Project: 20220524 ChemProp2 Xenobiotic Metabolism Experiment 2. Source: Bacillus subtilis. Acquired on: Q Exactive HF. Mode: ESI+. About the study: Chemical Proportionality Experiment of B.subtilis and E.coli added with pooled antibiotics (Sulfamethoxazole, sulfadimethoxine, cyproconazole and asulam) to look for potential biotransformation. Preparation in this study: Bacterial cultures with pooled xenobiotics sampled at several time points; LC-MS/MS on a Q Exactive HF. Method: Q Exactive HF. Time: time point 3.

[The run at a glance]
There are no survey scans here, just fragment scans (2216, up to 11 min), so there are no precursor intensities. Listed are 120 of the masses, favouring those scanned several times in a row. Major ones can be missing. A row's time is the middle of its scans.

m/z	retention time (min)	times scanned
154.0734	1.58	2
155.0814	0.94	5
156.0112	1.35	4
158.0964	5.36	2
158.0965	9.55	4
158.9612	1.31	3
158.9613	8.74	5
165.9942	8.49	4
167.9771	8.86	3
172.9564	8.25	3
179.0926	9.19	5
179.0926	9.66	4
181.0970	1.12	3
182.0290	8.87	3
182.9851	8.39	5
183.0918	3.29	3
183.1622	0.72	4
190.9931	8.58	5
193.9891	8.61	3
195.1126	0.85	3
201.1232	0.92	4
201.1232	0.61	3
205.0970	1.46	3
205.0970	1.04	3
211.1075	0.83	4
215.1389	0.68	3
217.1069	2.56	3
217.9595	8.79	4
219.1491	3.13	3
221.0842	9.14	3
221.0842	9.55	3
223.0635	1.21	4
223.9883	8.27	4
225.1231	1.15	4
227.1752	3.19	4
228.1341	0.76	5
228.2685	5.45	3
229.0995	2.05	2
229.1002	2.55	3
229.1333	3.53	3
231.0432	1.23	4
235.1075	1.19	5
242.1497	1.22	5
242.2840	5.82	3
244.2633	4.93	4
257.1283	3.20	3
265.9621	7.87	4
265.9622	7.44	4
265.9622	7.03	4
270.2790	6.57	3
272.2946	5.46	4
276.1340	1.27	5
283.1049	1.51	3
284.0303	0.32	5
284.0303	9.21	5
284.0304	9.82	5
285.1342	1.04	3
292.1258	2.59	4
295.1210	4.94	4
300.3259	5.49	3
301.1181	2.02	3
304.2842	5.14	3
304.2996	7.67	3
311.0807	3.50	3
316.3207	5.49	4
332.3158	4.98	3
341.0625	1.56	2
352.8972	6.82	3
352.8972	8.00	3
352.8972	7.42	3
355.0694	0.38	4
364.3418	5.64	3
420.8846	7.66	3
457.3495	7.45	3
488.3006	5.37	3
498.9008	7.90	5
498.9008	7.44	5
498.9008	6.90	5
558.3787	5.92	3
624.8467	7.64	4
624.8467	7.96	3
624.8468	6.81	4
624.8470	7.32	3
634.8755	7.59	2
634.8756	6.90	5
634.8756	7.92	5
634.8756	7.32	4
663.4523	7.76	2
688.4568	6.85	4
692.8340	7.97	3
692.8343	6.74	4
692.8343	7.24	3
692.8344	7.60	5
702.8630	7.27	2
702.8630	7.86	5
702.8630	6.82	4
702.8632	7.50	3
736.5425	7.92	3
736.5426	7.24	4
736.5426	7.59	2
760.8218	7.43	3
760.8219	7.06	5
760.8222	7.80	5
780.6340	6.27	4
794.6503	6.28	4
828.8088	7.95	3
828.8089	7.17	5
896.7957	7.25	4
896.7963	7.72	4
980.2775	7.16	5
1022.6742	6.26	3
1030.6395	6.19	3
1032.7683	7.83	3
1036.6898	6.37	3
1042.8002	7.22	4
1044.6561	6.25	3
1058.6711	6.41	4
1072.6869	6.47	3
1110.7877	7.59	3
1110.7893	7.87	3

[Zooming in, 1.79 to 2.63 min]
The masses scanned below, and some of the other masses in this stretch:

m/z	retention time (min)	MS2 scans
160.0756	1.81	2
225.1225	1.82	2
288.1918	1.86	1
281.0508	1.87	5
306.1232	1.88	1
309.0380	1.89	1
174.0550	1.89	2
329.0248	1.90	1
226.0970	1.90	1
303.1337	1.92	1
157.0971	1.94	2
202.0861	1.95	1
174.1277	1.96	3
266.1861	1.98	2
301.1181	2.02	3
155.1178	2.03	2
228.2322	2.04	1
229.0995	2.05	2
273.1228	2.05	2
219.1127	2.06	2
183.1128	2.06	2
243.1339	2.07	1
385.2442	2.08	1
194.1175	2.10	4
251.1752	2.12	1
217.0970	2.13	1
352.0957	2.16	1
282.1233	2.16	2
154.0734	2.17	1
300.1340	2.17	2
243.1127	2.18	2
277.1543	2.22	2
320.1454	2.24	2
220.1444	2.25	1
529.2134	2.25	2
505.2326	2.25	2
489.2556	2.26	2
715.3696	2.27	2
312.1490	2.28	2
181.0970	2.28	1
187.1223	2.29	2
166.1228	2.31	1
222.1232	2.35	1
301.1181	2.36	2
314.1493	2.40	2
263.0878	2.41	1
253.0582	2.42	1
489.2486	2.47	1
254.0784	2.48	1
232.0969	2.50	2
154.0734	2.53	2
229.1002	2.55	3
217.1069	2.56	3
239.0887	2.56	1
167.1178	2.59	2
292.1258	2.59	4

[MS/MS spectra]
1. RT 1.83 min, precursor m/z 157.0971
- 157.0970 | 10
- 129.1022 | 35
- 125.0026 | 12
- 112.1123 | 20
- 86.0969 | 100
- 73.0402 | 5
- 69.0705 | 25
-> C7H13N2O2+; most likely C7H12N2O2 as [M+H]+. No structure assigned. (p = 0.72).
Annotated peaks: 69.0705 C5H9+ loss of C2H4N2O2; 73.0402 C2H5N2O+ loss of C5H8O; 86.0969 C5H12N+ loss of C2HNO2; 129.1022 C6H13N2O+ loss of CO; 157.0970 C7H13N2O2+ precursor
Structure candidates, most likely first: 5-isobutylhydantoin, CC(C)CC1NC(=O)NC1=O as [M+H]+: 14%; 5-butan-2-ylimidazolidine-2,4-dione, CCC(C)C1NC(=O)NC1=O as [M+H]+: 5%; CC(C)CC(NC(N)=O)C(=O)O as [M+H-H2O]+: 4%; not listed: 77%

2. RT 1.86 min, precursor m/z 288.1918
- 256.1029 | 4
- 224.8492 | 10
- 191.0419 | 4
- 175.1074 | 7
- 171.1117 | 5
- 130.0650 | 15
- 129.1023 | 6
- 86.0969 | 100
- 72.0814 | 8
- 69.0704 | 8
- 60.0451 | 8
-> [M+H]+ of C13H25N3O4; a weak lead is Ile-Gly-Val, CCC(C)C(N)C(=O)NCC(=O)NC(C(=O)O)C(C)C or something close to it. (p = 0.54). Class: Polypeptides.
Annotated peaks: 60.0451 C2H6NO+; 69.0704 C5H9+; 72.0814 C4H10N+; 86.0969 C5H12N+; 129.1023 C6H13N2O+ loss of C7H13NO3; 130.0650 C9H8N+; 175.1074 C7H15N2O3+ loss of C6H11NO

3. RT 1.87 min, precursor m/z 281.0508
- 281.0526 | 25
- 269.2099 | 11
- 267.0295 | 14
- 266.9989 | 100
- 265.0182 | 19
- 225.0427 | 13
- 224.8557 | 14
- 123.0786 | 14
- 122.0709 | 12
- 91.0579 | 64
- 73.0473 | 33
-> Likely siloxane background ion. (p = 0.95)

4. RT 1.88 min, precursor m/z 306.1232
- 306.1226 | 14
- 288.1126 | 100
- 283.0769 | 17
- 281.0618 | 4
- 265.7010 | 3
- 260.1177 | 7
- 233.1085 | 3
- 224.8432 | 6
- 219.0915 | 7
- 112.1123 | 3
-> C18H16N3O2+; most likely C18H15N3O2 as [M+H]+. No structure assigned. (p = 0.82).
Annotated peaks: 219.0915 C15H11N2+ loss of C3H5NO2; 260.1177 C17H14N3+ loss of CH2O2; 288.1126 C18H14N3O+ loss of H2O; 306.1226 C18H16N3O2+ precursor

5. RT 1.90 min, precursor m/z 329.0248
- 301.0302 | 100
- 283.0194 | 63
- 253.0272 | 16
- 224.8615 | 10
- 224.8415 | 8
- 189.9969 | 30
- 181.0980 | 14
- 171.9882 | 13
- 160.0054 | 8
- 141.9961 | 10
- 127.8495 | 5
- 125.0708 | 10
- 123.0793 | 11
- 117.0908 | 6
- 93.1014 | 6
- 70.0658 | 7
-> Losses from the precursor: CO to 301.0302, CH2O2 to 283.0194. By mass alone: 125.0708 C6H9N2O+, 117.0908 C6H13O2+. No formula scored well. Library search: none.

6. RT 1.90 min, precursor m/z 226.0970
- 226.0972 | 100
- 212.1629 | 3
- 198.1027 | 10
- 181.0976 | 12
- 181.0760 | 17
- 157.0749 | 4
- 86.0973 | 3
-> C13H12N3O+; most likely C13H11N3O as [M+H]+. No structure assigned. (p = 0.70).
Annotated peaks: 181.0760 C12H9N2+ loss of CH3NO; 198.1027 C12H12N3+ loss of CO; 226.0972 C13H12N3O+ precursor

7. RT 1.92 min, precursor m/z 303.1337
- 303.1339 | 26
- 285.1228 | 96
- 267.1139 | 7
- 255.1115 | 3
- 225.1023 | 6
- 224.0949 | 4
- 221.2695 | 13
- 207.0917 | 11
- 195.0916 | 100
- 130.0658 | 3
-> Tentatively Aspergillspin B, OCC(O)C(O)CC(O)c1nccc2c1[nH]c1ccccc12 (C16H18N2O4, [M+H]+). (p = 0.53).
Annotated peaks: 195.0916 C13H11N2+ loss of C3H8O4; 207.0917 C14H11N2+; 225.1023 C14H13N2O+ loss of C2H6O3; 267.1139 C16H15N2O2+ loss of 2 H2O; 285.1228 C16H17N2O3+ loss of H2O; 303.1339 C16H19N2O4+ precursor
Structure candidates for C16H18N2O4 [M+H]+, most likely first: Aspergillspin B, OCC(O)C(O)CC(O)c1nccc2c1[nH]c1ccccc12: 53%; not listed: 47%

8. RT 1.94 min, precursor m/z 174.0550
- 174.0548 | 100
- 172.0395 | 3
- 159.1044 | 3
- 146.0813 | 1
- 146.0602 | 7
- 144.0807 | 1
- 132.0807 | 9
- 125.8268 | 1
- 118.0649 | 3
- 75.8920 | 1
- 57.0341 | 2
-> Best ion formula, uncertain: C10H8NO2+.

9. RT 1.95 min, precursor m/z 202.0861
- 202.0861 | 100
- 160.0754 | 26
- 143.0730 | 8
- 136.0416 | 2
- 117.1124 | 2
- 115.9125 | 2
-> C12H12NO2+; most likely C12H11NO2 as [M+H]+. No structure assigned. (p = 0.70).
Annotated peaks: 143.0730 C10H9N+•; 160.0754 C10H10NO+ loss of C2H2O; 202.0861 C12H12NO2+ precursor
Structure candidates for C12H11NO2 [M+H]+, most likely first: CC(=O)Nc1cccc2ccc(O)cc12: 12%; (3-methylisoquinolin-1-yl) acetate, CC(=O)Oc1nc(C)cc2ccccc12: 4%; not listed: 84%

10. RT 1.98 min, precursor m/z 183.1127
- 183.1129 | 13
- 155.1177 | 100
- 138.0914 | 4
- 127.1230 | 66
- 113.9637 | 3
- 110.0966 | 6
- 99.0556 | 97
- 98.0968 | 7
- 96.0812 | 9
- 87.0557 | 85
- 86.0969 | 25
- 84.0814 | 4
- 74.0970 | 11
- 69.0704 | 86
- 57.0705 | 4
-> Best ion formula, uncertain: C9H15N2O2+. (p = 0.76).
Annotated peaks: 69.0704 C5H9+ loss of C4H6N2O2; 74.0970 C4H12N+ loss of C5H3NO2; 86.0969 C5H12N+ loss of C4H3NO2; 87.0557 C3H7N2O+ loss of C6H8O; 96.0812 C6H10N+ loss of C3H5NO2; 98.0968 C6H12N+ loss of C3H3NO2; 99.0556 C4H7N2O+ loss of C5H8O; 110.0966 C7H12N+ loss of C2H3NO2; 127.1230 C7H15N2+ loss of C2O2; 155.1177 C8H15N2O+ loss of CO; 183.1129 C9H15N2O2+ precursor
Structure candidates for C9H14N2O2 [M+H]+, most likely first: Cyclo-(dehydroAla-Ile), C=C1NC(=O)C(C(C)CC)NC1=O: 8%; Cyclo(dehydroala-Leu), C=C1NC(=O)C(CC(C)C)NC1=O: 5%; not listed: 87%

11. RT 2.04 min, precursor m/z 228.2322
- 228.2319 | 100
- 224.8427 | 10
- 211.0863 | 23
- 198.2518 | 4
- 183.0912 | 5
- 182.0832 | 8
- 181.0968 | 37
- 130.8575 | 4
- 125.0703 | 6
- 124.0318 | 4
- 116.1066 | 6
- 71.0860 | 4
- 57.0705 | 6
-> Best ion formula, uncertain: C14H30NO+. This spectrum alone may not be enough to confirm it.

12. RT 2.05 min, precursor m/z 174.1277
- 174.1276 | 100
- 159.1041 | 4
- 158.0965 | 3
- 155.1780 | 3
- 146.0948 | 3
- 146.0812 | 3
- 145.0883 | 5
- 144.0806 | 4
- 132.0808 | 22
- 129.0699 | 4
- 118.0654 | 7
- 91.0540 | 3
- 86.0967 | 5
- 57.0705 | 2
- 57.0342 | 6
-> Likely 2,2,4-Trimethyl-1,2-dihydroquinoline, CC1=CC(C)(C)Nc2ccccc21 (C12H15N, [M+H]+). (p = 0.74).
Annotated peaks: 57.0705 C4H9+ loss of C8H7N; 86.0967 C5H12N+ loss of C7H4; 91.0540 C7H7+ loss of C5H9N; 118.0654 C8H8N+ loss of C4H8; 129.0699 C10H9+ loss of C2H7N; 132.0808 C9H10N+ loss of C3H6; 144.0806 C10H10N+ loss of C2H6; 145.0883 C10H11N+•; 158.0965 C11H12N+ loss of CH4; 159.1041 C11H13N+•; 174.1276 C12H16N+ precursor
Structure candidates for C12H15N [M+H]+, most likely first: 2,2,4-Trimethyl-1,2-dihydroquinoline, CC1=CC(C)(C)Nc2ccccc21: 74%; not listed: 26%

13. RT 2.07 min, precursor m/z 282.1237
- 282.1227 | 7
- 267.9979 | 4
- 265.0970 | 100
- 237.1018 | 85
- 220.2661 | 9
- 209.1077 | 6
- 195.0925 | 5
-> C16H16N3O2+; most likely C16H15N3O2 as [M+H]+. No structure assigned. (p = 0.78).
Annotated peaks: 195.0925 C13H11N2+ loss of C3H5NO2; 209.1077 C14H13N2+ loss of C2H3NO2; 237.1018 C15H13N2O+ loss of CH3NO; 265.0970 C16H13N2O2+ loss of NH3; 282.1227 C16H16N3O2+ precursor
Structure candidates for C16H15N3O2 [M+H]+, most likely first: O=C1NC(=Cc2c[nH]c3ccccc23)C(=O)N2CCCC12: 27%; not listed: 73%

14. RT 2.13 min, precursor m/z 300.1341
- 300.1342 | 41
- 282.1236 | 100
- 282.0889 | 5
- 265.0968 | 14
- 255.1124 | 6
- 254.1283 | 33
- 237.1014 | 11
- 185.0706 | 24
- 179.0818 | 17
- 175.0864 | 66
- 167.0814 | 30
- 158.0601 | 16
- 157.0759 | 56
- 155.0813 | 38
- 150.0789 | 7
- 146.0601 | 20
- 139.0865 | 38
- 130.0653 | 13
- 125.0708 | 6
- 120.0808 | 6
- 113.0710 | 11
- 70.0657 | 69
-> [M+H]+ of C16H17N3O3; a weak lead is O=C1C2CC3(O)c4ccccc4NC3N2C(=O)C2CCCN12 or something close to it. (p = 0.53). Class: Indoles and derivatives.
Annotated peaks: 70.0657 C4H8N+; 113.0710 C5H9N2O+ loss of C11H9NO2; 120.0808 C8H10N+ loss of C8H8N2O3; 125.0708 C6H9N2O+ loss of C10H9NO2; 130.0653 C9H8N+ loss of C7H10N2O3; 139.0865 C7H11N2O+ loss of C9H7NO2; 146.0601 C9H8NO+ loss of C7H10N2O2; 155.0813 C7H11N2O2+ loss of C9H7NO; 157.0759 C10H9N2+ loss of C6H9NO3; 158.0601 C10H8NO+ loss of C6H10N2O2; 167.0814 C8H11N2O2+ loss of C8H7NO; 175.0864 C10H11N2O+ loss of C6H7NO2; 179.0818 C9H11N2O2+ loss of C7H7NO; 185.0706 C11H9N2O+ loss of C5H9NO2; 237.1014 C15H13N2O+ loss of CH5NO2; 254.1283 C15H16N3O+ loss of CH2O2; 255.1124 C15H15N2O2+ loss of CH3NO; 265.0968 C16H13N2O2+ loss of H2O + NH3; 282.1236 C16H16N3O2+ loss of H2O; 300.1342 C16H18N3O3+ precursor

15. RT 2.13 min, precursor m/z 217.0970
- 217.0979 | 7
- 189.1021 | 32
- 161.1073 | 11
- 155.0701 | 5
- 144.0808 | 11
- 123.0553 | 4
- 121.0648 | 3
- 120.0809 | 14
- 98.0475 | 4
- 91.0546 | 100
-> Tentatively Cyclo-(dehydroAla-Phe), C=C1NC(=O)C(Cc2ccccc2)NC1=O (C12H12N2O2, [M+H]+). (p = 0.62).
Annotated peaks: 91.0546 C7H7+ loss of C5H6N2O2; 120.0809 C8H10N+ loss of C4H3NO2; 144.0808 C10H10N+ loss of C2H3NO2; 161.1073 C10H13N2+ loss of C2O2; 189.1021 C11H13N2O+ loss of CO; 217.0979 C12H13N2O2+ precursor
Structure candidates for C12H12N2O2 [M+H]+, most likely first: Cyclo-(dehydroAla-Phe), C=C1NC(=O)C(Cc2ccccc2)NC1=O: 62%; not listed: 38%

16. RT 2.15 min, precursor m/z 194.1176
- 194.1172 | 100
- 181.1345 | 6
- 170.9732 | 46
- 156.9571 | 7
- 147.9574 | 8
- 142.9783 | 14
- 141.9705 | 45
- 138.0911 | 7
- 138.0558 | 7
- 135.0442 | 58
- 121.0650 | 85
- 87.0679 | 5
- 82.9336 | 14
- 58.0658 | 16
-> C11H16NO2+; most likely C11H15NO2 as [M+H]+. No structure assigned. (p = 0.72).
Annotated peaks: 58.0658 C3H8N+ loss of C8H8O2; 121.0650 C8H9O+ loss of C3H7NO; 135.0442 C8H7O2+ loss of C3H9N; 138.0558 C7H8NO2+ loss of C4H8; 138.0911 C8H12NO+ loss of C3H4O; 194.1172 C11H16NO2+ precursor

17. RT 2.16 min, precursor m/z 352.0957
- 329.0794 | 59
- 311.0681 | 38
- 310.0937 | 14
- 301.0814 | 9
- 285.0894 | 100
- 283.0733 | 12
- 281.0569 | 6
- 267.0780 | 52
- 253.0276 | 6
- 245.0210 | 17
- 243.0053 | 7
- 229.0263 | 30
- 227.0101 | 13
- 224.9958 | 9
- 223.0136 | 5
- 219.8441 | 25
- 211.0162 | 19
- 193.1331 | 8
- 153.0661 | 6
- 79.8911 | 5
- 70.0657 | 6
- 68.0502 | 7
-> Reads as iron adduct ion (FeC14H22N3O4+). This scan alone may not settle the call. (p = 0.87)

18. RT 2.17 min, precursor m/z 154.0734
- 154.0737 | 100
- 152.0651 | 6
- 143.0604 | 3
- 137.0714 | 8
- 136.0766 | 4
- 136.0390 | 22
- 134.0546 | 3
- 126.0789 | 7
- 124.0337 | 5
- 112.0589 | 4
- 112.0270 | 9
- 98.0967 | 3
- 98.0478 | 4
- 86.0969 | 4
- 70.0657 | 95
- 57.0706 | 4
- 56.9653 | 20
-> By mass alone: 137.0714 C7H9N2O+. No formula scored well. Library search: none.

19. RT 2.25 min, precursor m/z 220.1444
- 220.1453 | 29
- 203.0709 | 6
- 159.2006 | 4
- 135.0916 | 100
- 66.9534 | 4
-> C12H18N3O+; most likely C12H17N3O as [M+H]+. No structure assigned. (p = 0.90).
Annotated peaks: 135.0916 C8H11N2+ loss of C4H7NO; 220.1453 C12H18N3O+ precursor

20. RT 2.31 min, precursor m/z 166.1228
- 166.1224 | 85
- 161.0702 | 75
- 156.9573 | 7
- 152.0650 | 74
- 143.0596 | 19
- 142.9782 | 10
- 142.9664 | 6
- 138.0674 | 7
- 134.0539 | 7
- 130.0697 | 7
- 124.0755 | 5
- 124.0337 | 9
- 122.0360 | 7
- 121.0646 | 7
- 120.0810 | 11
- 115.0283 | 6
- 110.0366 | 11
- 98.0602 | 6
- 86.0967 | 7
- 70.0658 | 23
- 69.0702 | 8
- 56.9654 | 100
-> Best ion formula, uncertain: C10H16NO+. This spectrum alone may not be enough to confirm it. Much of the strong signal is not assigned to this ion.

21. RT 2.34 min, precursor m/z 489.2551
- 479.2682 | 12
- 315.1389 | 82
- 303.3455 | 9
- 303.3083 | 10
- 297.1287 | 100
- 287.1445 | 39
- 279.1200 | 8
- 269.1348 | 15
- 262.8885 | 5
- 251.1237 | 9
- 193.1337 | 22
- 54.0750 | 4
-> Formula candidates: C21H37N4O9+ 0.21. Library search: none.

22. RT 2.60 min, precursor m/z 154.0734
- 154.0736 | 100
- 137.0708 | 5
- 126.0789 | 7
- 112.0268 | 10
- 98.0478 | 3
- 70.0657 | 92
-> Losses from the precursor: C3H6 to 112.0268. By mass alone: 137.0708 C7H9N2O+. No formula scored well. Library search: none.

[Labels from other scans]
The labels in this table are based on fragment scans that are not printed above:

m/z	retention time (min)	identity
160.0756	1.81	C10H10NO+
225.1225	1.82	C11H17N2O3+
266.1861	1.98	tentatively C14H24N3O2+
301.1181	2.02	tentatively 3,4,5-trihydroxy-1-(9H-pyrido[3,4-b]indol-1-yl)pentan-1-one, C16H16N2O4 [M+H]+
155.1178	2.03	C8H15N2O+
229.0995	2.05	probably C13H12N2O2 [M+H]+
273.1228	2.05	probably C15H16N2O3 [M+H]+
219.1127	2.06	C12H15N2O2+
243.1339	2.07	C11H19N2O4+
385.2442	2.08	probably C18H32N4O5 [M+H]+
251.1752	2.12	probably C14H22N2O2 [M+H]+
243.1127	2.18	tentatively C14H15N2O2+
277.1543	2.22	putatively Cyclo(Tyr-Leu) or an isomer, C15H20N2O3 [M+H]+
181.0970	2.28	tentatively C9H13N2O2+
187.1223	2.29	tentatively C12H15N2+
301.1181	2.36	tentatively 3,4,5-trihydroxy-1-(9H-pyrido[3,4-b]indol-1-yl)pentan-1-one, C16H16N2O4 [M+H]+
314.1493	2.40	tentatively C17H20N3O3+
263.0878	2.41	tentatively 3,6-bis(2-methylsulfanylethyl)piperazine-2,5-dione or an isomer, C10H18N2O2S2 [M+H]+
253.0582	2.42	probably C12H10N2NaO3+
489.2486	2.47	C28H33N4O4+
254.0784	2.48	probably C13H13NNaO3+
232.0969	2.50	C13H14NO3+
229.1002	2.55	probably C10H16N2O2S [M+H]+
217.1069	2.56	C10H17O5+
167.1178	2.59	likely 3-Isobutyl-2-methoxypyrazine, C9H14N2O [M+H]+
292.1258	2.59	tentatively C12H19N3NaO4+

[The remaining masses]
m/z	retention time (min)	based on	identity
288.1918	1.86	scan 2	tentatively Ile-Gly-Val or an isomer, C13H25N3O4 [M+H]+
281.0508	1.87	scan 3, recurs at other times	probably a siloxane background ion (perhaps background, or a peak's tail)
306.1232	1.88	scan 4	probably C18H15N3O2 [M+H]+
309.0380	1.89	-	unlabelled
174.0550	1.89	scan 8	tentatively C10H8NO2+
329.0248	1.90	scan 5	unlabelled
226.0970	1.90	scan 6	probably C13H11N3O [M+H]+
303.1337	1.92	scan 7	tentatively Aspergillspin B, C16H18N2O4 [M+H]+
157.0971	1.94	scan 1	probably C7H12N2O2 [M+H]+
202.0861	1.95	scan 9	probably C12H11NO2 [M+H]+
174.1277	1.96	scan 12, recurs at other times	likely 2,2,4-Trimethyl-1,2-dihydroquinoline, C12H15N [M+H]+, usually a lab contaminant (perhaps background, or a peak's tail)
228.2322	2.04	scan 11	tentatively C14H30NO+
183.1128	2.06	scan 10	tentatively C9H15N2O2+
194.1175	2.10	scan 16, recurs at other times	probably C11H15NO2 [M+H]+ (perhaps background, or a peak's tail)
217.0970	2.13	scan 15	tentatively Cyclo-(dehydroAla-Phe), C12H12N2O2 [M+H]+
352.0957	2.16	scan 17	probably an iron adduct ion
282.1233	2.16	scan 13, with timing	probably [M+H-H2O]+ of the molecule that gives 300.1340 (tentatively O=C1C2CC3(O)c4ccccc4NC3N2C(=O)C2CCCN12 or an isomer)
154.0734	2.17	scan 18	unlabelled
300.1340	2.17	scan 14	tentatively O=C1C2CC3(O)c4ccccc4NC3N2C(=O)C2CCCN12 or an isomer, C16H17N3O3 [M+H]+
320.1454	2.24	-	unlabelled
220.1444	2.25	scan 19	probably C12H17N3O [M+H]+
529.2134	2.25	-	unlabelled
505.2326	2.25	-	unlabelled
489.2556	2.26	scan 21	unlabelled
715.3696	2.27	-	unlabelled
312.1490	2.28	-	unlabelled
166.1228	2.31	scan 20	tentatively C10H16NO+ (the spectrum may be mixed)
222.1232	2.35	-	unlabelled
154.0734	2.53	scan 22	unlabelled
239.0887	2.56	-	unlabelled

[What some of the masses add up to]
- At 2.17 min, 2 masses probably come from one molecule, tentatively O=C1C2CC3(O)c4ccccc4NC3N2C(=O)C2CCCN12 or an isomer (C16H17N3O3): 300.1340 [M+H]+ and 282.1233 [M+H-H2O]+.